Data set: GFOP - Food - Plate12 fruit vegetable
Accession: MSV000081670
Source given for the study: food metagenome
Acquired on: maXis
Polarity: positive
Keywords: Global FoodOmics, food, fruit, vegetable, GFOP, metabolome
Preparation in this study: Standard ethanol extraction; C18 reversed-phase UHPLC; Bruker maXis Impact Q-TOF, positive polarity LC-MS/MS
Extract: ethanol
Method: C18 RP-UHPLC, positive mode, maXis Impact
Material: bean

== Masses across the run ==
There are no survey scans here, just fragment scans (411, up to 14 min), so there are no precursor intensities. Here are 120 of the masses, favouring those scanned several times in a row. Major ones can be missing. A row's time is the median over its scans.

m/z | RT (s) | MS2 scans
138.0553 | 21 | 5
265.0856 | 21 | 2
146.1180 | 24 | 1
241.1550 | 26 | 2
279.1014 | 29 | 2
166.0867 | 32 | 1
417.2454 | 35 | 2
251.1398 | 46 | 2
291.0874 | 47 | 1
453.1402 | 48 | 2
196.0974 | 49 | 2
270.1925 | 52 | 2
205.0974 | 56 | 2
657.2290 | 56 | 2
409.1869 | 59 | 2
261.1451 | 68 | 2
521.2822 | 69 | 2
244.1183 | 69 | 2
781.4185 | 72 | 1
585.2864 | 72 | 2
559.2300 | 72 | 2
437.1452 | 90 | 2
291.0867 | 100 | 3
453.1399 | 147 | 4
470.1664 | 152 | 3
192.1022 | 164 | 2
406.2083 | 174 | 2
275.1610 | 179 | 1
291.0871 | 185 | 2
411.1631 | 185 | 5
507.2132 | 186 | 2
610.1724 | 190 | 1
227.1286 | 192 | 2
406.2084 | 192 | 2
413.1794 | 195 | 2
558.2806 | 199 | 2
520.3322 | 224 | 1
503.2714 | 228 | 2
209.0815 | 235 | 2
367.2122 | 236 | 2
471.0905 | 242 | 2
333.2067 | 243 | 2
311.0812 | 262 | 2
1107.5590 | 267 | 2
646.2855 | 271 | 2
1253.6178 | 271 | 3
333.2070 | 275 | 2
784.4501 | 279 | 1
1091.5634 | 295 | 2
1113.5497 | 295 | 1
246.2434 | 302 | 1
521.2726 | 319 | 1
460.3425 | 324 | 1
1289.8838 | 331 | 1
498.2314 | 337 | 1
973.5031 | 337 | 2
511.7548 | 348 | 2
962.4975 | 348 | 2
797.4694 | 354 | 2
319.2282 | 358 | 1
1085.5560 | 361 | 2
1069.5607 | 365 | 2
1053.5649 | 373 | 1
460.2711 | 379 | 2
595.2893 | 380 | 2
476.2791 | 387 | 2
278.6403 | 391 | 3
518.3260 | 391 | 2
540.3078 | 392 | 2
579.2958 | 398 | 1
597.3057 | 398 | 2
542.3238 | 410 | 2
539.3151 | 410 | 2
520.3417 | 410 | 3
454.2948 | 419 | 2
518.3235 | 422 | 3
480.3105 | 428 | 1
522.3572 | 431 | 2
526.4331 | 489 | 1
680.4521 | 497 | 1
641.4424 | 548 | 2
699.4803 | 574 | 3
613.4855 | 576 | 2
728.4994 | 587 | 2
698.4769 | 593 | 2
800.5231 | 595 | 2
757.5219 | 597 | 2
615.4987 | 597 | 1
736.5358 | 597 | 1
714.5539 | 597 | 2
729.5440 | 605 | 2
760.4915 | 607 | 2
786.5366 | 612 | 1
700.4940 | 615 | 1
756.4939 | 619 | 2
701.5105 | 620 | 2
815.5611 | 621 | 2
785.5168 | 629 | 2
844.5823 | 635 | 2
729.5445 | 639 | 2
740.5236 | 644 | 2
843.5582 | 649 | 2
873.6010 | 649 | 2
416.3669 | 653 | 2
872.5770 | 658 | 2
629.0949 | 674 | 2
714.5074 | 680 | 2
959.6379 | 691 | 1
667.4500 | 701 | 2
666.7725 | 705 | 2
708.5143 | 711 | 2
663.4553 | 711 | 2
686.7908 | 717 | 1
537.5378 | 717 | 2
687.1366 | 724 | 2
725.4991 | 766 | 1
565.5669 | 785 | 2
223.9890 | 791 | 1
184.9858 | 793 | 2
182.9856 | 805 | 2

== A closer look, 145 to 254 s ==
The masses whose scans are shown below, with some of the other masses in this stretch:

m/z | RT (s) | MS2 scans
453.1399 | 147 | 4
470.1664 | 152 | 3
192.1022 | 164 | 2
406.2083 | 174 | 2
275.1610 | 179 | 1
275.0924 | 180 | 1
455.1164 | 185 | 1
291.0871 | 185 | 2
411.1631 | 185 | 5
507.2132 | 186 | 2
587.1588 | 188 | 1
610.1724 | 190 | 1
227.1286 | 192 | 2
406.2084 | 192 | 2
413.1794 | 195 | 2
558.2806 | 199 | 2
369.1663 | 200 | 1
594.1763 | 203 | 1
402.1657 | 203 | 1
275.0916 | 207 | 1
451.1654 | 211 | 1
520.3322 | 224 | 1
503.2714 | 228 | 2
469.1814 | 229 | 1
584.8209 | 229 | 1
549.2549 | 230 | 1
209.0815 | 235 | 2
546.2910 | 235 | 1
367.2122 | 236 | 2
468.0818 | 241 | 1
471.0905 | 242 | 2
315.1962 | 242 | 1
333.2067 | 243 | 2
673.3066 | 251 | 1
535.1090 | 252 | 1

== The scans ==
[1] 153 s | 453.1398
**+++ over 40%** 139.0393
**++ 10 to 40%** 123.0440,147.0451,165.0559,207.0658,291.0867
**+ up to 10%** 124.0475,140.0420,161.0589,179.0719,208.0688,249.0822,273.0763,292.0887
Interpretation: [M+H]+ of C21H24O11; a weak lead is Catechin 7-O-glucopyranoside, OCC1OC(Oc2cc(O)c3c(c2)OC(c2ccc(O)c(O)c2)C(O)C3)C(O)C(O)C1O or something close to it. Estimated probability 0.53.
Assigned peaks:
- 291.0867 C15H15O6+
- 207.0658 C11H11O4+
- 165.0559 C9H9O3+
- 147.0451 C9H7O2+
- 139.0393 C7H7O3+
- 123.0440 C7H7O2+
Ranked candidates for C21H24O11 [M+H]+:
- Catechin 7-O-glucopyranoside, OCC1OC(Oc2cc(O)c3c(c2)OC(c2ccc(O)c(O)c2)C(O)C3)C(O)C(O)C1O 42%
- Catechin-5-O-glucoside, OCC1OC(Oc2cc(O)cc3c2CC(O)C(c2ccc(O)c(O)c2)O3)C(O)C(O)C1O 17%
- Catechin 4'-O-glucopyranoside, OCC1OC(Oc2ccc(C3Oc4cc(O)cc(O)c4CC3O)cc2O)C(O)C(O)C1O 7%
- Catechin 3'-glucoside, OCC1OC(Oc2cc(C3Oc4cc(O)cc(O)c4CC3O)ccc2O)C(O)C(O)C1O 5%
- none of these 29%

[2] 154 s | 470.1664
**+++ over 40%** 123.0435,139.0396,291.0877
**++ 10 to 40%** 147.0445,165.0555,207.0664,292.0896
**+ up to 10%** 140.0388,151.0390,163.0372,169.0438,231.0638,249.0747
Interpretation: [M+NH4]+ of C21H24O11; a weak lead is Catechin 7-O-glucopyranoside, OCC1OC(Oc2cc(O)c3c(c2)OC(c2ccc(O)c(O)c2)C(O)C3)C(O)C(O)C1O or something close to it. Estimated probability 0.53.
Assigned peaks:
- 291.0877 C15H15O6+
- 207.0664 C11H11O4+
- 165.0555 C9H9O3+
- 151.0390 C8H7O3+
- 147.0445 C9H7O2+
- 139.0396 C7H7O3+
- 123.0435 C7H7O2+
Ranked candidates for C21H24O11 [M+NH4]+:
- Catechin 7-O-glucopyranoside, OCC1OC(Oc2cc(O)c3c(c2)OC(c2ccc(O)c(O)c2)C(O)C3)C(O)C(O)C1O 38%
- Catechin 3-O-glucose, OCC1OC(OC2Cc3c(O)cc(O)cc3OC2c2ccc(O)c(O)c2)C(O)C(O)C1O 11%
- Catechin-5-O-glucoside, OCC1OC(Oc2cc(O)cc3c2CC(O)C(c2ccc(O)c(O)c2)O3)C(O)C(O)C1O 10%
- Catechin 3'-glucoside, OCC1OC(Oc2cc(C3Oc4cc(O)cc(O)c4CC3O)ccc2O)C(O)C(O)C1O 4%
- Catechin 4'-O-glucopyranoside, OCC1OC(Oc2ccc(C3Oc4cc(O)cc(O)c4CC3O)cc2O)C(O)C(O)C1O 4%
- none of these 33%

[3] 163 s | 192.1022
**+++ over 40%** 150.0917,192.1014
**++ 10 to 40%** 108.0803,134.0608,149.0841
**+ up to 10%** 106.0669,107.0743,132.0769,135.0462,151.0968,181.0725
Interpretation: The ion is C11H14NO2+. Estimated probability 1.00.
Assigned peaks:
- 192.1014 precursor
- 150.0917 C9H12NO+
- 149.0841 C9H11NO+•
- 134.0608 C8H8NO+
- 108.0803 C7H10N+

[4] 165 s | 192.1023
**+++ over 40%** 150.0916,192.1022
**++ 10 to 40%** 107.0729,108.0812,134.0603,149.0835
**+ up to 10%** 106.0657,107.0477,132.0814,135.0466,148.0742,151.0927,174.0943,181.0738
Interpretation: The ion is C11H14NO2+. Estimated probability 1.00.
Assigned peaks:
- 192.1022 precursor
- 150.0916 C9H12NO+
- 149.0835 C9H11NO+•
- 134.0603 C8H8NO+
- 132.0814 C9H10N+
- 108.0812 C7H10N+
- 107.0729 C7H9N+•
- 106.0657 C7H8N+

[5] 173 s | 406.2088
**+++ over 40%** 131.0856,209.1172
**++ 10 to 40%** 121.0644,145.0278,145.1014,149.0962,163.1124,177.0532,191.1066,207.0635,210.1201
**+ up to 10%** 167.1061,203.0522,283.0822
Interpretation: C18H32NO9+; most likely C18H28O9 as [M+NH4]+. No structure assigned. Estimated probability 0.94.
Assigned peaks:
- 209.1172 C12H17O3+
- 191.1066 C12H15O2+
- 167.1061 C10H15O2+
- 163.1124 C11H15O+
- 149.0962 C10H13O+
- 145.1014 C11H13+
- 131.0856 C10H11+
- 121.0644 C8H9O+
Ranked candidates for C18H28O9 [M+NH4]+:
- CC=CC(CC1C(=O)CCC1CC(=O)O)OC1OC(CO)C(O)C(O)C1O 14%
- beta-Glucopyranosyl-11-hydroxyjasmonic acid, CC(C=CCC1C(=O)CCC1CC(=O)O)OC1OC(CO)C(O)C(O)C1O 14%
- O=C(O)CC1CCC(=O)C1CCC=CCOC1OC(CO)C(O)C(O)C1O 9%
- O=C(O)CC1CCC(=O)C1CC=CCCOC1C(CO)OC(O)C(O)C1O 5%
- none of these 58%

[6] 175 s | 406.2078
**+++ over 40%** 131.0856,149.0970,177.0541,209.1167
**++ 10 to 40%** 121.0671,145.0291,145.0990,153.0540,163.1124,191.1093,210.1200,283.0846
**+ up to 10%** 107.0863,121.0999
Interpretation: C18H32NO9+; most likely C18H28O9 as [M+NH4]+. No structure assigned. Estimated probability 0.98.
Assigned peaks:
- 209.1167 C12H17O3+
- 177.0541 C10H9O3+
- 163.1124 C11H15O+
- 153.0540 C8H9O3+
- 149.0970 C10H13O+
- 145.0291 C9H5O2+
- 131.0856 C10H11+
- 107.0863 C8H11+

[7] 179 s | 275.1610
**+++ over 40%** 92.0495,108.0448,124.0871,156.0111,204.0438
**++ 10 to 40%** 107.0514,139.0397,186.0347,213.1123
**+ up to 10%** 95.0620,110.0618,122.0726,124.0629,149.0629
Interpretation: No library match. No confident formula. By mass alone: 139.0397 C7H7O3+.

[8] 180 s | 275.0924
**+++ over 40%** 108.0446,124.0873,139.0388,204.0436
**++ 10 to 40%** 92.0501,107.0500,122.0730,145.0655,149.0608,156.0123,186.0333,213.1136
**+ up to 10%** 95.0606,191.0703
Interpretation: Best ion formula, uncertain: C15H15O5+. A better scan would help confirm this.

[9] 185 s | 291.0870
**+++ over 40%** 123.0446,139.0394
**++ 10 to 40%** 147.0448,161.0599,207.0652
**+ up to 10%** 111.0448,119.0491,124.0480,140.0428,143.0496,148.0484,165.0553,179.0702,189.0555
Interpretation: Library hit: epicatechin; C15H14O6; [M+H]+; Oc1cc(O)c2c(c1)OC(c1ccc(O)c(O)c1)C(O)C2. The isomer 3`,4,4`,5,7-Pentahydroxyflavan (Oc1cc(O)c2c(c1)OC(c1ccc(O)c(O)c1)CC2O) fits about as well.
Assigned peaks:
- 207.0652 C11H11O4+
- 189.0555 C11H9O3+
- 179.0702 C10H11O3+
- 165.0553 C9H9O3+
- 161.0599 C10H9O2+
- 147.0448 C9H7O2+
- 143.0496 C10H7O+
- 139.0394 C7H7O3+
- 123.0446 C7H7O2+
- 119.0491 C8H7O+
- 111.0448 C6H7O2+

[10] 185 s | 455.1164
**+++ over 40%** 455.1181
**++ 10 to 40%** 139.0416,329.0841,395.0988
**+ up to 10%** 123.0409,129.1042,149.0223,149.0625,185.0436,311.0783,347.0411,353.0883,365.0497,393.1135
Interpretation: [M+Na]+ of C18H24O12; a weak lead is Licoagroside B, Cc1occc(=O)c1OC1OC(COC(=O)CC(C)(O)CC(=O)O)C(O)C(O)C1O or something close to it. Estimated probability 0.68. Class: Saccharolipids.
Assigned peaks:
- 455.1181 precursor
- 395.0988 C18H19O10+
- 353.0883 C16H17O9+
- 329.0841 C12H18NaO9+
- 311.0783 C14H15O8+
- 185.0436 C6H10NaO5+
- 149.0223 C6H6NaO3+

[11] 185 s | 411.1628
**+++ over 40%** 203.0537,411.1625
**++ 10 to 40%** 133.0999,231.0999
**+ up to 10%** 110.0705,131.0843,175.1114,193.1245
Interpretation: C18H28NaO9+; most likely C18H28O9 as [M+Na]+. No structure assigned. Estimated probability 0.91.
Assigned peaks:
- 411.1625 precursor
- 231.0999 C12H16NaO3+
- 203.0537 C6H12NaO6+
- 175.1114 C12H15O+

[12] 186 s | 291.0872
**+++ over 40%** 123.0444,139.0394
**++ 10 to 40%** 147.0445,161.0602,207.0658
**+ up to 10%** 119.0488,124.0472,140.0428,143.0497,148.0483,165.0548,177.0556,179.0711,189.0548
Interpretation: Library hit: epicatechin; C15H14O6; [M+H]+; Oc1cc(C2Oc3cc(O)cc(O)c3CC2O)ccc1O. Ambiguous: 3`,4,4`,5,7-Pentahydroxyflavan (Oc1cc(O)c2c(c1)OC(c1ccc(O)c(O)c1)CC2O) fits too.
Assigned peaks:
- 207.0658 C11H11O4+
- 189.0548 C11H9O3+
- 179.0711 C10H11O3+
- 177.0556 C10H9O3+
- 165.0548 C9H9O3+
- 161.0602 C10H9O2+
- 147.0445 C9H7O2+
- 143.0497 C10H7O+
- 139.0394 C7H7O3+
- 123.0444 C7H7O2+
- 119.0488 C8H7O+

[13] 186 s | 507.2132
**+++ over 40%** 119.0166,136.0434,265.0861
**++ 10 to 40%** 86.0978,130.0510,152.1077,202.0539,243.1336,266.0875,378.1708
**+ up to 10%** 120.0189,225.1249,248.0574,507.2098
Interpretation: C20H35N4O9S+; most likely C20H34N4O9S as [M+H]+. No structure assigned. Estimated probability 0.98.
Assigned peaks:
- 507.2098 precursor
- 378.1708 C15H28N3O6S+
- 243.1336 C11H19N2O4+
- 225.1249 C11H17N2O3+
- 202.0539 C8H12NO3S+
- 152.1077 C9H14NO+
- 136.0434 C4H10NO2S+
- 130.0510 C5H8NO3+
- 119.0166 C4H7O2S+
Ranked candidates for C20H34N4O9S [M+H]+:
- CSCC(NC(=O)CCC(NC(=O)C(CC(C)C)NC(=O)CCC(N)C(=O)O)C(=O)O)C(=O)O (in silico) 18%
- none of these 82%

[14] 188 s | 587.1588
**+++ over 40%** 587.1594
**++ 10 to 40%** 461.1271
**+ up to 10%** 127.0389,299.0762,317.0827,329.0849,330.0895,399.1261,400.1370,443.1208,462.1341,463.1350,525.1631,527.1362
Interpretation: [M+Na]+ of C23H32O16; a weak lead is Cc1occc(=O)c1OC1OC(COC(=O)CC(C)(O)CC(=O)O)C(O)C(O)C1OC1OCC(O)(CO)C1O or something close to it. Estimated probability 0.68.
Assigned peaks:
- 587.1594 precursor
- 527.1362 C21H28NaO14+
- 462.1341 C17H27NaO13+•
- 461.1271 C17H26NaO13+
- 443.1208 C19H23O12+
- 399.1261 C16H24NaO10+
- 329.0849 C12H18NaO9+
- 317.0827 C20H13O4+
- 127.0389 C6H7O3+

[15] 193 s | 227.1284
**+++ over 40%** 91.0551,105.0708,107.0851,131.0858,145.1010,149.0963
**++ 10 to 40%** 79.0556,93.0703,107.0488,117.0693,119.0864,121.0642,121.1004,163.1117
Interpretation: [M+H]+ of 12-hydroxyjasmonic acid (C12H18O4); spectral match. O=C(O)CC1CCC(=O)C1CC=CCCO.
Assigned peaks:
- 163.1117 C11H15O+
- 149.0963 C10H13O+
- 145.1010 C11H13+
- 131.0858 C10H11+
- 121.0642 C8H9O+
- 119.0864 C9H11+
- 117.0693 C9H9+
- 107.0851 C8H11+
- 107.0488 C7H7O+
- 105.0708 C8H9+
- 93.0703 C7H9+
- 91.0551 C7H7+

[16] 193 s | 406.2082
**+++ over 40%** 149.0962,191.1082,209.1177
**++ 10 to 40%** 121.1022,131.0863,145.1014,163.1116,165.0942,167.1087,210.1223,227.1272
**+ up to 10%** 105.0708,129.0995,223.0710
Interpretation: C18H32NO9+; most likely C18H28O9 as [M+NH4]+. No structure assigned. Estimated probability 0.94.
Assigned peaks:
- 227.1272 C12H19O4+
- 209.1177 C12H17O3+
- 191.1082 C12H15O2+
- 163.1116 C11H15O+
- 149.0962 C10H13O+
- 145.1014 C11H13+
- 131.0863 C10H11+
- 121.1022 C9H13+
- 105.0708 C8H9+
Ranked candidates for C18H28O9 [M+NH4]+:
- CC=CC(CC1C(=O)CCC1CC(=O)O)OC1OC(CO)C(O)C(O)C1O 14%
- beta-Glucopyranosyl-11-hydroxyjasmonic acid, CC(C=CCC1C(=O)CCC1CC(=O)O)OC1OC(CO)C(O)C(O)C1O 14%
- O=C(O)CC1CCC(=O)C1CCC=CCOC1OC(CO)C(O)C(O)C1O 9%
- O=C(O)CC1CCC(=O)C1CC=CCCOC1C(CO)OC(O)C(O)C1O 5%
- none of these 58%

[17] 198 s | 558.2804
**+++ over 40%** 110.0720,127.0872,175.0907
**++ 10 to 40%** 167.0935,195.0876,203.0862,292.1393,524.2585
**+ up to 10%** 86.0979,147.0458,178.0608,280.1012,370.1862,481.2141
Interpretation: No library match. No confident formula. By mass alone: 127.0872 C6H11N2O+.

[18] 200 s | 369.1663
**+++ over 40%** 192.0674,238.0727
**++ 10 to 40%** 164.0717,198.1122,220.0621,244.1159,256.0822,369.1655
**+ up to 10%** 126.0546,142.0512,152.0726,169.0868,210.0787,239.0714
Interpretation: C17H25N2O7+; most likely C17H24N2O7 as [M+H]+. No structure assigned. Estimated probability 0.86.
Assigned peaks:
- 369.1655 precursor
- 256.0822 C11H14NO6+
- 239.0714 C15H11O3+
- 238.0727 C11H12NO5+
- 220.0621 C11H10NO4+
- 198.1122 C10H16NO3+
- 169.0868 C9H13O3+
- 164.0717 C9H10NO2+
- 142.0512 C6H8NO3+
- 126.0546 C6H8NO2+

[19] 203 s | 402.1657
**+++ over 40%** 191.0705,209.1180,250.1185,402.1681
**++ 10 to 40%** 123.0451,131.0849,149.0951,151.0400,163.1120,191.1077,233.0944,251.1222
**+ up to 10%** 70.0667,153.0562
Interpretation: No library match. No confident formula. By mass alone: 123.0451 C7H7O2+.

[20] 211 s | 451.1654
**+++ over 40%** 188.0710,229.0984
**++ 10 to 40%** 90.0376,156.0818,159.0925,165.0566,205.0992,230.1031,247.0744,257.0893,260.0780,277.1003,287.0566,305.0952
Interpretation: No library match. Ranked ion formulas (unconfirmed): C20H27N4O6S+ 0.13. By mass alone: 156.0818 C11H10N+.

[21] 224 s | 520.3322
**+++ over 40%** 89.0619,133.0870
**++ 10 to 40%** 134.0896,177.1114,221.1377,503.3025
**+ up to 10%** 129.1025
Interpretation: Tentatively undecaethylene glycol, OCCOCCOCCOCCOCCOCCOCCOCCOCCOCCOCCO (C22H46O12, [M+NH4]+). A better scan would help confirm this. Estimated probability 0.55.
Assigned peaks:
- 221.1377 C10H21O5+
- 133.0870 C6H13O3+
Ranked candidates for C22H46O12 [M+NH4]+:
- undecaethylene glycol, OCCOCCOCCOCCOCCOCCOCCOCCOCCOCCOCCO 55%
- CCOC(O)COCCOCCOCCOCCOCCOCCOCCOCCOCCO 3%
- none of these 42%

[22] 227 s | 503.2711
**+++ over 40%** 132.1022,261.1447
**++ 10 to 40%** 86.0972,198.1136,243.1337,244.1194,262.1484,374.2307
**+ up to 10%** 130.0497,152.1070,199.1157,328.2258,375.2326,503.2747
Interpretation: C22H39N4O9+; most likely C22H38N4O9 as [M+H]+. No structure assigned. Estimated probability 0.99.
Assigned peaks:
- 503.2747 precursor
- 374.2307 C17H32N3O6+
- 261.1447 C11H21N2O5+
- 244.1194 C11H18NO5+
- 243.1337 C11H19N2O4+
- 198.1136 C10H16NO3+
- 152.1070 C9H14NO+
- 132.1022 C6H14NO2+
- 130.0497 C5H8NO3+
- 86.0972 C5H12N+
Ranked candidates for C22H38N4O9 [M+H]+:
- CC(C)CC(NC(=O)CCC(NC(=O)C(CC(C)C)NC(=O)CCC(N)C(=O)O)C(=O)O)C(=O)O (in silico) 12%
- none of these 88%

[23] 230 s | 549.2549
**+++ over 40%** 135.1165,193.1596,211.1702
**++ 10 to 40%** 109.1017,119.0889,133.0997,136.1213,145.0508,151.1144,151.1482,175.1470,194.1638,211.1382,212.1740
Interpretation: C25H41O13+; most likely C25H40O13 as [M+H]+. No structure assigned. Estimated probability 0.81.
Assigned peaks:
- 211.1702 C13H23O2+
- 193.1596 C13H21O+
- 151.1482 C11H19+
- 145.0508 C6H9O4+
- 135.1165 C10H15+
- 109.1017 C8H13+

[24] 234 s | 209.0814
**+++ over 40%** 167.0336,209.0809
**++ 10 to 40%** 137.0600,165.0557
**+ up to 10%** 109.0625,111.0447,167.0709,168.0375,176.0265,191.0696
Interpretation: The ion is C11H13O4+. Estimated probability 1.00.
Assigned peaks:
- 209.0809 precursor
- 191.0696 C11H11O3+
- 167.0709 C9H11O3+
- 167.0336 C8H7O4+
- 165.0557 C9H9O3+
- 137.0600 C8H9O2+
- 111.0447 C6H7O2+

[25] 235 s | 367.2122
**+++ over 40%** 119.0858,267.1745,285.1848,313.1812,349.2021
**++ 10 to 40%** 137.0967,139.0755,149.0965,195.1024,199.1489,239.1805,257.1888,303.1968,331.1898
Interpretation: The ion is C20H31O6+. Estimated probability 1.00.
Assigned peaks:
- 349.2021 C20H29O5+
- 331.1898 C20H27O4+
- 313.1812 C20H25O3+
- 303.1968 C19H27O3+
- 285.1848 C19H25O2+
- 267.1745 C19H23O+
- 239.1805 C18H23+
- 199.1489 C15H19+
- 195.1024 C11H15O3+
- 149.0965 C10H13O+
- 139.0755 C8H11O2+
- 137.0967 C9H13O+
- 119.0858 C9H11+

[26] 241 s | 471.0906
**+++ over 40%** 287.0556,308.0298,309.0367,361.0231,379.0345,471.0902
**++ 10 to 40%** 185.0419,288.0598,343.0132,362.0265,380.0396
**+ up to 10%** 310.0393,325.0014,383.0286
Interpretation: The ion is C21H20NaO11+.

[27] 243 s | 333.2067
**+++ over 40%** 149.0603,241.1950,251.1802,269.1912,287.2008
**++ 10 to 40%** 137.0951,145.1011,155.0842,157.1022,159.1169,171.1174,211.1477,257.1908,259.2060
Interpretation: C20H29O4+; most likely C20H28O4 as [M+H]+. No structure assigned. Estimated probability 0.87. Class: Prenol lipids.
Assigned peaks:
- 287.2008 C19H27O2+
- 269.1912 C19H25O+
- 259.2060 C18H27O+
- 257.1908 C18H25O+
- 251.1802 C19H23+
- 241.1950 C18H25+
- 211.1477 C16H19+
- 171.1174 C13H15+
- 159.1169 C12H15+
- 157.1022 C12H13+
- 149.0603 C9H9O2+
- 145.1011 C11H13+

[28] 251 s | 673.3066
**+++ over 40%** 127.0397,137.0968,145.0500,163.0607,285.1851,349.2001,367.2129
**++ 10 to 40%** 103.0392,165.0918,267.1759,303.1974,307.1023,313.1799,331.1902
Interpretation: C32H49O15+; most likely C32H48O15 as [M+H]+. No structure assigned. Estimated probability 0.81.
Assigned peaks:
- 367.2129 C20H31O6+
- 349.2001 C20H29O5+
- 331.1902 C20H27O4+
- 313.1799 C20H25O3+
- 307.1023 C12H19O9+
- 303.1974 C19H27O3+
- 285.1851 C19H25O2+
- 267.1759 C19H23O+
- 165.0918 C10H13O2+
- 163.0607 C6H11O5+
- 145.0500 C6H9O4+
- 137.0968 C9H13O+
- 127.0397 C6H7O3+
- 103.0392 C4H7O3+

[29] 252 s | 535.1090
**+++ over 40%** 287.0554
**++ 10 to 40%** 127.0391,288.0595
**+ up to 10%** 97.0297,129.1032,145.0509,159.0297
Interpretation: [M+H]+ of C24H22O14; a weak lead is UNII-Y21Y84KXUM, O=C(O)CC(=O)OCC1OC(Oc2c(-c3ccc(O)cc3)oc3cc(O)cc(O)c3c2=O)C(O)C(O)C1O or something close to it. Estimated probability 0.67.
Assigned peaks:
- 287.0554 C15H11O6+
- 127.0391 C6H7O3+

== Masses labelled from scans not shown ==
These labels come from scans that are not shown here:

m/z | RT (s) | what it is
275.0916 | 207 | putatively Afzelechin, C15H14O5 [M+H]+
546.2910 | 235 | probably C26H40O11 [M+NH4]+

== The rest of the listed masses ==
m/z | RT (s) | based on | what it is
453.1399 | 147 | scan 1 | tentatively Catechin 7-O-glucopyranoside or an isomer, C21H24O11 [M+H]+
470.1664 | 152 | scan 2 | tentatively Catechin 7-O-glucopyranoside or an isomer, C21H24O11 [M+NH4]+
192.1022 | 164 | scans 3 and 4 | C11H14NO2+
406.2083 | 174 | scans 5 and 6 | probably C18H28O9 [M+NH4]+
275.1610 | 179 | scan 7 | unknown
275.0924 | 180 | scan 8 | tentatively C15H15O5+
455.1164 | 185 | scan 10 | tentatively Licoagroside B or an isomer, C18H24O12 [M+Na]+
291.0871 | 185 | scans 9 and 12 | putatively epicatechin or an isomer, C15H14O6 [M+H]+
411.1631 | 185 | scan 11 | probably C18H28O9 [M+Na]+
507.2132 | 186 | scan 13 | probably C20H34N4O9S [M+H]+
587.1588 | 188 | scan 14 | tentatively Cc1occc(=O)c1OC1OC(COC(=O)CC(C)(O)CC(=O)O)C(O)C(O)C1OC1OCC(O)(CO)C1O or an isomer, C23H32O16 [M+Na]+
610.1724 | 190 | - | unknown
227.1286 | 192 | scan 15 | putatively 12-hydroxyjasmonic acid, C12H18O4 [M+H]+
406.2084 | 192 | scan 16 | probably C18H28O9 [M+NH4]+
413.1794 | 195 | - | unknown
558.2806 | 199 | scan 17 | unknown
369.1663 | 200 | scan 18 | probably C17H24N2O7 [M+H]+
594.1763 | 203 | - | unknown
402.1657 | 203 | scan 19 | unknown
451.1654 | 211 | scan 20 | unknown
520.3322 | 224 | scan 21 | tentatively undecaethylene glycol, C22H46O12 [M+NH4]+, usually a lab contaminant
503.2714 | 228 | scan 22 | probably C22H38N4O9 [M+H]+
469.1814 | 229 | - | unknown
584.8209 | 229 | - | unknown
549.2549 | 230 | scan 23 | probably C25H40O13 [M+H]+
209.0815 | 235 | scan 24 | C11H13O4+
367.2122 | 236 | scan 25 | C20H31O6+
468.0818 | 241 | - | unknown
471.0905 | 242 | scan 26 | probably C21H20NaO11+
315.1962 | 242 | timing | probably [M+H-H2O]+ of the molecule that gives 333.2067 (C20H28O4)
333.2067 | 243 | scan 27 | probably C20H28O4 [M+H]+
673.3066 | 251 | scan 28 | probably C32H48O15 [M+H]+
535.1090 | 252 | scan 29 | tentatively UNII-Y21Y84KXUM or an isomer, C24H22O14 [M+H]+

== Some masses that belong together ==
- At 243 s, 2 masses probably come from one molecule, C20H28O4: 333.2067 [M+H]+ and 315.1962 [M+H-H2O]+.